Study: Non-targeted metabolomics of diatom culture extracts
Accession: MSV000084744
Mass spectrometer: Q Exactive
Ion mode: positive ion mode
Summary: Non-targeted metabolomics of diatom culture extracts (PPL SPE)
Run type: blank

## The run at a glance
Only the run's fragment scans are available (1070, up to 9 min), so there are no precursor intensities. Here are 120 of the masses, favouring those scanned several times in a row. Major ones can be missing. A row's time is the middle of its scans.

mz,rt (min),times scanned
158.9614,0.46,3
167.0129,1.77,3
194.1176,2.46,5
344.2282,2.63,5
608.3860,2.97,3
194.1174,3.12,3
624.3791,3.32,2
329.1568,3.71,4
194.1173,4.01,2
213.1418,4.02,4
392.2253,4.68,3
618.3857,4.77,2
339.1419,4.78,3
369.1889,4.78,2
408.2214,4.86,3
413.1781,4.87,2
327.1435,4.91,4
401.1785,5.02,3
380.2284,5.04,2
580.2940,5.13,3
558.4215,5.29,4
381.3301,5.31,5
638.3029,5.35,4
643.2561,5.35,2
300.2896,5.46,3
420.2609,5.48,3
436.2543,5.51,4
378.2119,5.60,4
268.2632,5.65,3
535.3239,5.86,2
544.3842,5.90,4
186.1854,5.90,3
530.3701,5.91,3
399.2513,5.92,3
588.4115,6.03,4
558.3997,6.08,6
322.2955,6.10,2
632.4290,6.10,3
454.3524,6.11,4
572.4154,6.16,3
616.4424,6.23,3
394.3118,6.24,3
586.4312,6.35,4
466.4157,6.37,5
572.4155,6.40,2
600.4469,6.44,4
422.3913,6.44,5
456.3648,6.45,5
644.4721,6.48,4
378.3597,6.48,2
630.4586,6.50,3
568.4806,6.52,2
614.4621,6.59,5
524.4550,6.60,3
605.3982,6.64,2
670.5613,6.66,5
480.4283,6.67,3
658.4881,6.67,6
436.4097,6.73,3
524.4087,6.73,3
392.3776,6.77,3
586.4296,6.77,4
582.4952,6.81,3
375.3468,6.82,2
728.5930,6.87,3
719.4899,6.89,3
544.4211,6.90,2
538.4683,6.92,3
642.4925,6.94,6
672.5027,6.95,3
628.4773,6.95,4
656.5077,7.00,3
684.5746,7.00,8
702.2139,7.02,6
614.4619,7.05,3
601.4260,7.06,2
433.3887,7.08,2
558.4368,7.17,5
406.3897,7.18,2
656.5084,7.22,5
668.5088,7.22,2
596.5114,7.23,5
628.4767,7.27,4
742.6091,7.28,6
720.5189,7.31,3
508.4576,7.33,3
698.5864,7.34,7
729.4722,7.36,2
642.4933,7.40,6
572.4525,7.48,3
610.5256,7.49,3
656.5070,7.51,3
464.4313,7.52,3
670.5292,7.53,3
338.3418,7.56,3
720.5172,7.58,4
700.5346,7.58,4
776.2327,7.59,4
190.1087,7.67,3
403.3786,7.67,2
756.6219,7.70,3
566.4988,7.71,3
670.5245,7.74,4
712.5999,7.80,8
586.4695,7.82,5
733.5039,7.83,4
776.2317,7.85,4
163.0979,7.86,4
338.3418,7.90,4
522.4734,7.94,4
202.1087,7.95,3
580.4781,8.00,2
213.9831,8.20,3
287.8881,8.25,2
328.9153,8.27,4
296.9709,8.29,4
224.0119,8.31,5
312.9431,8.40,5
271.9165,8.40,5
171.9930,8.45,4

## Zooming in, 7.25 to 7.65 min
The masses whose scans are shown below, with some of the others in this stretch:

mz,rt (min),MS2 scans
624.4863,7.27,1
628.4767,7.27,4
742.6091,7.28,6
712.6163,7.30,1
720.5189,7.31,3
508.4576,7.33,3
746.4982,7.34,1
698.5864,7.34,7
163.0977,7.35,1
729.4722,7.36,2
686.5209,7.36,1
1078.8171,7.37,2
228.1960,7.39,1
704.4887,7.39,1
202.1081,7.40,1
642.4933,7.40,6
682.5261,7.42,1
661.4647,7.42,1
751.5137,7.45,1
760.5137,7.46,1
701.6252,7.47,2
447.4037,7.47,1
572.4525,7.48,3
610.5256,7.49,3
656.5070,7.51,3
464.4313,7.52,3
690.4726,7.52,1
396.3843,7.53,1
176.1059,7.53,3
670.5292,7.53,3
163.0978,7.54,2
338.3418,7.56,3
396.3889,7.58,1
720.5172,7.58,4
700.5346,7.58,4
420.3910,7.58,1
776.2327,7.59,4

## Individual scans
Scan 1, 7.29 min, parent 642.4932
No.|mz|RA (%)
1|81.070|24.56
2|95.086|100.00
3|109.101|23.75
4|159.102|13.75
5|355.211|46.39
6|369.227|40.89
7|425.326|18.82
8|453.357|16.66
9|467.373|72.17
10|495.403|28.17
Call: Tentative composition C36H68NO8+.
Peaks: 81.070: C6H9+; 95.086: C7H11+; 109.101: C8H13+; 159.102: C8H15O3+; 355.211: C19H31O6+; 369.227: C20H33O6+; 425.326: C25H45O5+; 453.357: C27H49O5+; 467.373: C28H51O5+

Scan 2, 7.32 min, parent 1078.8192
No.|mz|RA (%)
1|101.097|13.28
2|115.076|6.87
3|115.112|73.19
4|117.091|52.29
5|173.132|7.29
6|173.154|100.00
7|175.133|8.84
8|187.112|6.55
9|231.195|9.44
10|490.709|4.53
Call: By mass alone: 115.076 C6H11O2+, 101.097 C6H13O+.

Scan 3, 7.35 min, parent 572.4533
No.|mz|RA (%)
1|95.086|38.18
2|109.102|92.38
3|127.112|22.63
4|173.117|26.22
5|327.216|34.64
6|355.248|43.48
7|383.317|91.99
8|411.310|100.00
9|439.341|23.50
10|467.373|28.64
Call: Tentative composition C32H62NO7+.
Peaks: 95.086: C7H11+; 109.102: C8H13+; 127.112: C8H15O+; 173.117: C9H17O3+; 327.216: C18H31O5+; 355.248: C20H35O5+; 383.317: C23H43O4+; 411.310: C24H43O5+; 439.341: C26H47O5+; 467.373: C28H51O5+

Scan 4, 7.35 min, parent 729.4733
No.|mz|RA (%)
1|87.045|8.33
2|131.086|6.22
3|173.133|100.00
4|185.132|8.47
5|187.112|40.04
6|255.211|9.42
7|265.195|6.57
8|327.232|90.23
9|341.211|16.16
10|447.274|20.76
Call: By mass alone: 173.133 C13H17+, 131.086 C10H11+, 87.045 C4H7O2+. Ranked ion formulas (unconfirmed): C46H65O7+ 0.45.

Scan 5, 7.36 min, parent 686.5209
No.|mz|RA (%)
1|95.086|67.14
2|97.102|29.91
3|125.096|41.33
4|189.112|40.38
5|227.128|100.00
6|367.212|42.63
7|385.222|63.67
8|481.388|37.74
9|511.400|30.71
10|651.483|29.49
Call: Tentative composition C38H72NO9+.
Peaks: 95.086: C7H11+; 97.102: C7H13+; 125.096: C8H13O+; 189.112: C9H17O4+; 227.128: C12H19O4+; 367.212: C20H31O6+; 385.222: C20H33O7+; 481.388: C29H53O5+; 511.400: C30H55O6+; 651.483: C38H67O8+ (H2O + NH3 lost)

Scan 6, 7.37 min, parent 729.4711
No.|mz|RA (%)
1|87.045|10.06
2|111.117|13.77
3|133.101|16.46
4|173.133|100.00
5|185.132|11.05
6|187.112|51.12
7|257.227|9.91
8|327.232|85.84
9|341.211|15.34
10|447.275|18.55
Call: Ranked ion formulas (unconfirmed): C39H70O10P+ 0.57; C46H65O7+ 0.30. If right, neutral C39H69O10P, [M+H]+. If C39H70O10P+: assigned product ions: 257.227 C19H29+, 187.112 C13H15O+, 185.132 C14H17+, 173.133 C13H17+, 133.101 C10H13+, 111.117 C8H15+, 87.045 C4H7O2+.

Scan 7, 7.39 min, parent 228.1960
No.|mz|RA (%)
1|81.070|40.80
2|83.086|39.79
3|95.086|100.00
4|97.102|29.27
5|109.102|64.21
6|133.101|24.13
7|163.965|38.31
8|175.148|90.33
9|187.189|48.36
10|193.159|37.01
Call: The ion is C13H26NO2+. (p = 1.00). Class: Fatty Acyls.
Peaks: 81.070: C6H9+; 83.086: C6H11+; 95.086: C7H11+; 97.102: C7H13+; 109.102: C8H13+; 133.101: C10H13+; 175.148: C13H19+ (2 H2O + NH3 lost); 193.159: C13H21O+ (H2O + NH3 lost)

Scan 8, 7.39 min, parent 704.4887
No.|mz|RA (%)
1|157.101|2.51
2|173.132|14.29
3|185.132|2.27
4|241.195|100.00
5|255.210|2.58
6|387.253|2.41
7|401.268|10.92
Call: By mass alone: 173.132 C13H17+. Ranked ion formulas (unconfirmed): C44H66NO6+ 0.41; C37H71NO9P+ 0.13.

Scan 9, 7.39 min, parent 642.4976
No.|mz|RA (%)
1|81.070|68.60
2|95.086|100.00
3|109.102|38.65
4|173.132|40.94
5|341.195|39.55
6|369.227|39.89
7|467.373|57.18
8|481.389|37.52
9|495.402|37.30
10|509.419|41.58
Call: By mass alone: 173.132 C13H17+, 109.102 C8H13+, 95.086 C7H11+, 81.070 C6H9+.

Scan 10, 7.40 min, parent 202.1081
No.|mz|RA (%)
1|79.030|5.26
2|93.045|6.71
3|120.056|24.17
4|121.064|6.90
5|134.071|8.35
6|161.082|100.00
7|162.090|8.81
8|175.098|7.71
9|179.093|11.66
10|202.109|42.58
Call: The ion is C10H12N5+. (p = 0.99).
Peaks: 79.030: C4H3N2+; 93.045: C5H5N2+; 120.056: C6H6N3+ (C4H6N2 lost); 134.071: C7H8N3+ (C3H4N2 lost); 161.082: C8H9N4+ (C2H3N lost); 175.098: C9H11N4+ (HCN lost); 202.109: C10H12N5+ (precursor)

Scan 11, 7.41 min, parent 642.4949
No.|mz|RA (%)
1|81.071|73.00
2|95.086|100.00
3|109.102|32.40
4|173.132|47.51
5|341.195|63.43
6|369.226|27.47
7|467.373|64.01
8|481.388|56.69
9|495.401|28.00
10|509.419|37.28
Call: By mass alone: 173.132 C13H17+, 109.102 C8H13+, 95.086 C7H11+, 81.071 C6H9+.

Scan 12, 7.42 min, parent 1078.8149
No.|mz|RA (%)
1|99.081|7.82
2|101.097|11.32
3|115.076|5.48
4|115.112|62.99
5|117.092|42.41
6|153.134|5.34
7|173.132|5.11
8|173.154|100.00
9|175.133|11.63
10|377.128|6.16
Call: By mass alone: 173.132 C13H17+, 117.092 C6H13O2+, 101.097 C6H13O+.

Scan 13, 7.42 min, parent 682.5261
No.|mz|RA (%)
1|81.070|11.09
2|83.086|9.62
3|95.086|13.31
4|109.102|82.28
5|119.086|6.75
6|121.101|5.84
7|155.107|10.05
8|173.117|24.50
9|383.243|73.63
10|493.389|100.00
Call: Tentative composition C39H72NO8+.
Peaks: 81.070: C6H9+; 83.086: C6H11+; 95.086: C7H11+; 109.102: C8H13+; 119.086: C9H11+; 121.101: C9H13+; 155.107: C9H15O2+; 173.117: C9H17O3+; 383.243: C21H35O6+; 493.389: C30H53O5+

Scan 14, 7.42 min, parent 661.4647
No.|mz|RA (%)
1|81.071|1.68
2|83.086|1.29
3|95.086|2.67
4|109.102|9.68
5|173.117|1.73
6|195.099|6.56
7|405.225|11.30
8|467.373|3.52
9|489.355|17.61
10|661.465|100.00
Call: Tentative composition C37H66NaO8+.
Peaks: 81.071: C6H9+; 83.086: C6H11+; 95.086: C7H11+; 109.102: C8H13+; 173.117: C9H17O3+; 195.099: C9H16NaO3+; 405.225: C21H34NaO6+; 489.355: C28H50NaO5+; 661.465: C37H66NaO8+ (precursor)

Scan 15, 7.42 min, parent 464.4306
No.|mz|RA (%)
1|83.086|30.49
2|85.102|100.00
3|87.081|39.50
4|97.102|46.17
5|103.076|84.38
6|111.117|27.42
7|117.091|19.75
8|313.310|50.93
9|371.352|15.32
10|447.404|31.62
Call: C26H58NO5+; most likely C26H54O5 as [M+NH4]+. No structure assigned. (p = 0.88).
Ranked candidates for C26H54O5 [M+NH4]+: CCCCCCCCCCCCCCOCC(C)OCC(C)OCC(C)OCC(C)O (in silico) 0.19; none of these 0.81
Peaks: 83.086: C6H11+; 85.102: C6H13+; 87.081: C5H11O+; 97.102: C7H13+; 103.076: C5H11O2+; 111.117: C8H15+; 117.091: C6H13O2+; 371.352: C23H47O3+; 447.404: C26H55O5+ (NH3 lost)

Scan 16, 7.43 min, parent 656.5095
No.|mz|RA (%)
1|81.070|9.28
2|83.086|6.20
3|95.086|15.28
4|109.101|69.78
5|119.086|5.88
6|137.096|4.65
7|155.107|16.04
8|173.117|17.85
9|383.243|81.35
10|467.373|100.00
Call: Tentative composition C37H70NO8+.
Peaks: 81.070: C6H9+; 83.086: C6H11+; 95.086: C7H11+; 109.101: C8H13+; 119.086: C9H11+; 137.096: C9H13O+; 155.107: C9H15O2+; 173.117: C9H17O3+; 383.243: C21H35O6+; 467.373: C28H51O5+

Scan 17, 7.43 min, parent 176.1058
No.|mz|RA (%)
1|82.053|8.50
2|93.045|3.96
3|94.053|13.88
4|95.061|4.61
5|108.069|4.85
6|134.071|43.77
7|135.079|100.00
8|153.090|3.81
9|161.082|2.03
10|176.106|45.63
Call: Tentative composition C11H14NO+. This spectrum alone may not be enough to confirm it.

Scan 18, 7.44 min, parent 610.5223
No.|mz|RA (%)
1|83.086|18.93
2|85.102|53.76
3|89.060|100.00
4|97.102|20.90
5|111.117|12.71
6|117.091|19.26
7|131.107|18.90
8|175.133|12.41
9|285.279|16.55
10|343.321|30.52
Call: Tentative composition C33H72NO8+. (p = 0.66).
Ranked candidates for C33H68O8 [M+NH4]+: CCCCCCCCCCCCCCOCC(C)OCC(C)OCC(C)OCC(C)OCC(C)OCCOCCO 0.11; CCCCCCCCCCCCCCOCCOCCOC(C)COC(C)COC(C)COC(C)COC(C)CO (in silico) 0.03; none of these 0.86
Peaks: 83.086: C6H11+; 85.102: C6H13+; 97.102: C7H13+; 111.117: C8H15+; 117.091: C6H13O2+; 131.107: C7H15O2+; 175.133: C9H19O3+; 285.279: C18H37O2+

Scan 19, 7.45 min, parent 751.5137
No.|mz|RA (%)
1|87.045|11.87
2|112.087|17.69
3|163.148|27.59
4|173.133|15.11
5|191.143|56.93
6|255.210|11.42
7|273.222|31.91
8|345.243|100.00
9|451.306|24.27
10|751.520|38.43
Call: By mass alone: 173.133 C13H17+, 163.148 C12H19+, 87.045 C4H7O2+.

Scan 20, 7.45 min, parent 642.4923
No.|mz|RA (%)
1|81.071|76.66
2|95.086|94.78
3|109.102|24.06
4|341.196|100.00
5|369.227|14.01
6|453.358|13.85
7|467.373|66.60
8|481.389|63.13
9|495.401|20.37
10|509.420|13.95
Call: Ranked ion formulas (unconfirmed): C36H68NO8+ 0.68. If C36H68NO8+: assigned product ions: 509.420 C31H57O5+, 481.389 C29H53O5+, 467.373 C28H51O5+, 453.358 C27H49O5+, 369.227 C20H33O6+, 341.196 C18H29O6+, 109.102 C8H13+, 95.086 C7H11+, 81.071 C6H9+.

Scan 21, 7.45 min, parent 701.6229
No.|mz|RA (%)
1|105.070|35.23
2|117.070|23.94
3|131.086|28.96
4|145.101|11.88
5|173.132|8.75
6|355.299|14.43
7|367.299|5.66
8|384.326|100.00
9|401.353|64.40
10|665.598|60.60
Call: Tentatively CCCCCCC(O)CCCCCCCCCCC(=O)NCc1cccc(CNC(=O)CCCCCCCCCCC(O)CCCCCC)c1 or a related isomer (C44H80N2O4, [M+H]+). (p = 0.53).
Peaks: 105.070: C8H9+; 117.070: C9H9+; 131.086: C10H11+; 145.101: C11H13+; 173.132: C13H17+; 355.299: C25H39O+; 367.299: C26H39O+; 384.326: C26H42NO+; 401.353: C26H45N2O+; 665.598: C44H77N2O2+ (2 H2O lost)

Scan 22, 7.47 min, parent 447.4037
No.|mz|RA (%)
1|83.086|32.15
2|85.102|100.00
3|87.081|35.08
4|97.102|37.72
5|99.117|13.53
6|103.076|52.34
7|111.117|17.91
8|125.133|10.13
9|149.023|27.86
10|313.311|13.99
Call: Comes out with scan 15, and the two masses fit one molecule, C26H54O5, as [M+NH4]+ there and [M+H]+ here. That would make the ion C26H55O5+.
Peaks: 83.086: C6H11+; 85.102: C6H13+; 87.081: C5H11O+; 97.102: C7H13+; 99.117: C7H15+; 103.076: C5H11O2+; 111.117: C8H15+; 125.133: C9H17+; 313.311: C20H41O2+

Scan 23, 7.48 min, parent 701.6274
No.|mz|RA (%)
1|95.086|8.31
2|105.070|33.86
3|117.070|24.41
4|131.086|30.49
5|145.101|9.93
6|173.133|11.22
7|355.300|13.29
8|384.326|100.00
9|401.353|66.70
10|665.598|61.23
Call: By mass alone: 173.133 C13H17+, 145.101 C11H13+, 131.086 C10H11+, 117.070 C9H9+, 105.070 C8H9+, 95.086 C7H11+.

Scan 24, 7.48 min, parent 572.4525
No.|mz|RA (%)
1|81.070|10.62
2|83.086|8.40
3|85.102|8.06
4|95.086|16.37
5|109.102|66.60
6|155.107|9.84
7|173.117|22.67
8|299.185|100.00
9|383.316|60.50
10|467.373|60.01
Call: Tentative composition C32H62NO7+.
Peaks: 81.070: C6H9+; 83.086: C6H11+; 85.102: C6H13+; 95.086: C7H11+; 109.102: C8H13+; 155.107: C9H15O2+; 173.117: C9H17O3+; 299.185: C16H27O5+; 383.316: C23H43O4+; 467.373: C28H51O5+

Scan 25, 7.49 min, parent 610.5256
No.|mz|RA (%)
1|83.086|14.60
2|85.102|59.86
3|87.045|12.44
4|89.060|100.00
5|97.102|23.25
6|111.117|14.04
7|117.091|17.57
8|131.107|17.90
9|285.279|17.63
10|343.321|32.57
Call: Tentative composition C33H72NO8+. (p = 0.66).
Ranked candidates for C33H68O8 [M+NH4]+: CCCCCCCCCCCCCCOCC(C)OCC(C)OCC(C)OCC(C)OCC(C)OCCOCCO 0.11; CCCCCCCCCCCCCCOCCOCCOC(C)COC(C)COC(C)COC(C)COC(C)CO (in silico) 0.03; none of these 0.86
Peaks: 83.086: C6H11+; 85.102: C6H13+; 87.045: C4H7O2+; 97.102: C7H13+; 111.117: C8H15+; 117.091: C6H13O2+; 131.107: C7H15O2+; 285.279: C18H37O2+

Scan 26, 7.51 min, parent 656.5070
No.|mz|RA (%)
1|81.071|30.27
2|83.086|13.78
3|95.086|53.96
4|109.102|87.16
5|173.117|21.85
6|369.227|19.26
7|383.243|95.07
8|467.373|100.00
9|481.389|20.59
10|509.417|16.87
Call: Tentative composition C37H70NO8+. This scan alone may not settle the call. (p = 0.68).
Ranked candidates for C37H66O8 [M+NH4]+: Bullatalicin, CCCCCCCCCCC(O)C1CCC(C(O)CCC(O)C2CCC(CCCCCCCC(O)CC3=CC(C)OC3=O)O2)O1 0.13; none of these 0.87
Peaks: 81.071: C6H9+; 83.086: C6H11+; 95.086: C7H11+; 109.102: C8H13+; 173.117: C9H17O3+; 369.227: C20H33O6+; 383.243: C21H35O6+; 467.373: C28H51O5+; 481.389: C29H53O5+

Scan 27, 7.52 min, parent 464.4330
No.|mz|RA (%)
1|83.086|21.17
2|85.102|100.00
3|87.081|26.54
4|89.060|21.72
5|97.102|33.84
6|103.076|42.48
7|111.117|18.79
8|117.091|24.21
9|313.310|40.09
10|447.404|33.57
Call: C26H58NO5+; most likely C26H54O5 as [M+NH4]+. No structure assigned. (p = 0.94). Class: Organooxygen compounds.
Ranked candidates for C26H54O5 [M+NH4]+: CCCCCCCCCCCCCCOCC(C)OCC(C)OCC(C)OCC(C)O (in silico) 0.19; none of these 0.81
Peaks: 83.086: C6H11+; 85.102: C6H13+; 87.081: C5H11O+; 97.102: C7H13+; 103.076: C5H11O2+; 111.117: C8H15+; 117.091: C6H13O2+; 447.404: C26H55O5+ (NH3 lost)

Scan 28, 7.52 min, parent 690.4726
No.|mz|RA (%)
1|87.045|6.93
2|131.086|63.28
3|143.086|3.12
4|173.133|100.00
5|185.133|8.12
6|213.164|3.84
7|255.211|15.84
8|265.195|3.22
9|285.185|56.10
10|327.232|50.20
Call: By mass alone: 173.133 C13H17+, 131.086 C10H11+, 87.045 C4H7O2+. Ranked ion formulas (unconfirmed): C43H64NO6+ 0.39; C36H69NO9P+ 0.17.

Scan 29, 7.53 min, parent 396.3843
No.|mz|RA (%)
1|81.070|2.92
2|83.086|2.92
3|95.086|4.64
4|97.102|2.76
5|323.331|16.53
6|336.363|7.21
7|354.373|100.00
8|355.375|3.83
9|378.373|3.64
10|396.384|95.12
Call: C25H50NO2+; most likely C25H49NO2 as [M+H]+. No structure assigned. (p = 0.84).
Peaks: 95.086: C7H11+; 323.331: C22H43O+ (C3H7NO lost); 336.363: C23H46N+ (C2H4O2 lost); 354.373: C23H48NO+ (C2H2O lost); 396.384: C25H50NO2+ (precursor)

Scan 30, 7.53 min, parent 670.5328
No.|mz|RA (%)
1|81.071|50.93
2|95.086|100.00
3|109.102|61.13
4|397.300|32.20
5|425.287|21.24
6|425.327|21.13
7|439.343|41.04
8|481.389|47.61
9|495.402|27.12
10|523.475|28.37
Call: By mass alone: 109.102 C8H13+, 95.086 C7H11+, 81.071 C6H9+.

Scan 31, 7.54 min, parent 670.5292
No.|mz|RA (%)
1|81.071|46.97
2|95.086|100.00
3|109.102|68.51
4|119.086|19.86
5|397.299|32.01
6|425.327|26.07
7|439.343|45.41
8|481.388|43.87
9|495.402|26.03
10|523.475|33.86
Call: Tentative composition C38H72NO8+. This scan alone may not settle the call. (p = 0.52).
Peaks: 81.071: C6H9+; 95.086: C7H11+; 109.102: C8H13+; 119.086: C9H11+; 425.327: C25H45O5+; 439.343: C26H47O5+; 481.388: C29H53O5+; 523.475: C33H63O4+

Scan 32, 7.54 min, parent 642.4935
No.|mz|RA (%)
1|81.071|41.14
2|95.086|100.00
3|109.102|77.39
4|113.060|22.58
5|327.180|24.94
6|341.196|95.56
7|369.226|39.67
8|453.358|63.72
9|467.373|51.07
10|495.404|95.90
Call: Ranked ion formulas (unconfirmed): C36H68NO8+ 0.76. If C36H68NO8+: fragment formulas: 495.404 C30H55O5+, 467.373 C28H51O5+, 453.358 C27H49O5+, 369.226 C20H33O6+, 341.196 C18H29O6+, 327.180 C17H27O6+, 113.060 C6H9O2+, 109.102 C8H13+, 95.086 C7H11+, 81.071 C6H9+.

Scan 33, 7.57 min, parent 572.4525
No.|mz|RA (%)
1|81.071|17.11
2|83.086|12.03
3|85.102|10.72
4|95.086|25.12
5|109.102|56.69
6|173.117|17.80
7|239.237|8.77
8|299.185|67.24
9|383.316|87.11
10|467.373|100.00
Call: Tentative composition C32H62NO7+.
Peaks: 81.071: C6H9+; 83.086: C6H11+; 85.102: C6H13+; 95.086: C7H11+; 109.102: C8H13+; 173.117: C9H17O3+; 239.237: C16H31O+; 299.185: C16H27O5+; 383.316: C23H43O4+; 467.373: C28H51O5+

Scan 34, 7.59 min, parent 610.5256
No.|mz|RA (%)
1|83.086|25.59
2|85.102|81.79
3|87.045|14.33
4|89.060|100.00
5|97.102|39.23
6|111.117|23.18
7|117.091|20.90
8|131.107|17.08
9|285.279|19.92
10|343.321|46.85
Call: Tentative composition C33H72NO8+. (p = 0.66).
Ranked candidates for C33H68O8 [M+NH4]+: CCCCCCCCCCCCCCOCC(C)OCC(C)OCC(C)OCC(C)OCC(C)OCCOCCO 0.11; CCCCCCCCCCCCCCOCCOCCOC(C)COC(C)COC(C)COC(C)COC(C)CO (in silico) 0.03; none of these 0.86
Peaks: 83.086: C6H11+; 85.102: C6H13+; 87.045: C4H7O2+; 97.102: C7H13+; 111.117: C8H15+; 117.091: C6H13O2+; 131.107: C7H15O2+; 285.279: C18H37O2+

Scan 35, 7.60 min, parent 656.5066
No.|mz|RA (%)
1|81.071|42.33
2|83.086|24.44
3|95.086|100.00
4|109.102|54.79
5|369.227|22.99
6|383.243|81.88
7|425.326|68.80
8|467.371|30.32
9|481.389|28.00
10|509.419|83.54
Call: Tentative composition C37H70NO8+. This scan alone may not settle the call. (p = 0.70).
Ranked candidates for C37H66O8 [M+NH4]+: Bullatalicin, CCCCCCCCCCC(O)C1CCC(C(O)CCC(O)C2CCC(CCCCCCCC(O)CC3=CC(C)OC3=O)O2)O1 0.13; none of these 0.87
Peaks: 81.071: C6H9+; 83.086: C6H11+; 95.086: C7H11+; 109.102: C8H13+; 369.227: C20H33O6+; 383.243: C21H35O6+; 425.326: C25H45O5+; 481.389: C29H53O5+

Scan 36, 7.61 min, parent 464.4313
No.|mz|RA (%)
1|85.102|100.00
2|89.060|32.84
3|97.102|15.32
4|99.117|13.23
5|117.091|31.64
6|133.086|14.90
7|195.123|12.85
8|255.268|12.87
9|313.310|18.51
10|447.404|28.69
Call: C26H58NO5+; most likely C26H54O5 as [M+NH4]+. No structure assigned. (p = 0.95).
Ranked candidates for C26H54O5 [M+NH4]+: CCCCCCCCCCCCCCOCC(C)OCC(C)OCC(C)OCC(C)O (in silico) 0.19; none of these 0.81
Peaks: 85.102: C6H13+; 97.102: C7H13+; 99.117: C7H15+; 117.091: C6H13O2+; 195.123: C8H19O5+; 255.268: C17H35O+; 447.404: C26H55O5+ (NH3 lost)

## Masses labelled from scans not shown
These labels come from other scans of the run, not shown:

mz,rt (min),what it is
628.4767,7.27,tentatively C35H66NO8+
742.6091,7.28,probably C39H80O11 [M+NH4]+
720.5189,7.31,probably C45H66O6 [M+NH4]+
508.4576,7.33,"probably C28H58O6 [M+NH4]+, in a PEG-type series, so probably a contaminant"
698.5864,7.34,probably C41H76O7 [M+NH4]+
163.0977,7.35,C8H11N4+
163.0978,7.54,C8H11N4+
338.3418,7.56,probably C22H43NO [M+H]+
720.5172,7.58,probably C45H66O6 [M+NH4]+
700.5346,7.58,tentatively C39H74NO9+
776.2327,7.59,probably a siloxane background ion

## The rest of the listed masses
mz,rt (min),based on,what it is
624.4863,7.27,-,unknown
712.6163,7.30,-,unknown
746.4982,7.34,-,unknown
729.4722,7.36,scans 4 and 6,unknown
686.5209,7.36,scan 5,tentatively C38H72NO9+
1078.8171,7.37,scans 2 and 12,unknown
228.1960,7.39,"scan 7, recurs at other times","C13H26NO2+ (perhaps background, or a peak's tail)"
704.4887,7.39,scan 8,unknown
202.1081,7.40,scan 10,C10H12N5+
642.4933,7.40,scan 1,tentatively C36H68NO8+
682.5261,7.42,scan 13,tentatively C39H72NO8+
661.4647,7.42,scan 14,tentatively C37H66NaO8+
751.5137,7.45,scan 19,unknown
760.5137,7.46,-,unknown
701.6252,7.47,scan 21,"tentatively CCCCCCC(O)CCCCCCCCCCC(=O)NCc1cccc(CNC(=O)CCCCCCCCCCC(O)CCCCCC)c1 or an isomer, C44H80N2O4 [M+H]+, usually a lab contaminant"
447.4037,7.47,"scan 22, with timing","probably [M+H]+ of the molecule that gives 464.4313 (C26H54O5), in a PEG-type series, so probably a contaminant"
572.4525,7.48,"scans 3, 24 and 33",tentatively C32H62NO7+
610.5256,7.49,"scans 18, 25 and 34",tentatively C33H72NO8+
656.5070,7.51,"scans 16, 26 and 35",tentatively C37H70NO8+
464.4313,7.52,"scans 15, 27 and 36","probably C26H54O5 [M+NH4]+, in a PEG-type series, so probably a contaminant"
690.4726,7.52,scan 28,unknown
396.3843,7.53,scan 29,probably C25H49NO2 [M+H]+
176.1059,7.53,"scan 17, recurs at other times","tentatively C11H14NO+ (perhaps background, or a peak's tail)"
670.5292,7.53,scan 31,tentatively C38H72NO8+
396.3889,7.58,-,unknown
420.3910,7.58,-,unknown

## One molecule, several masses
- At 7.52 min, 2 masses probably come from one molecule, C26H54O5, in a PEG-type series, so probably a contaminant: 464.4313 [M+NH4]+ and 447.4037 [M+H]+.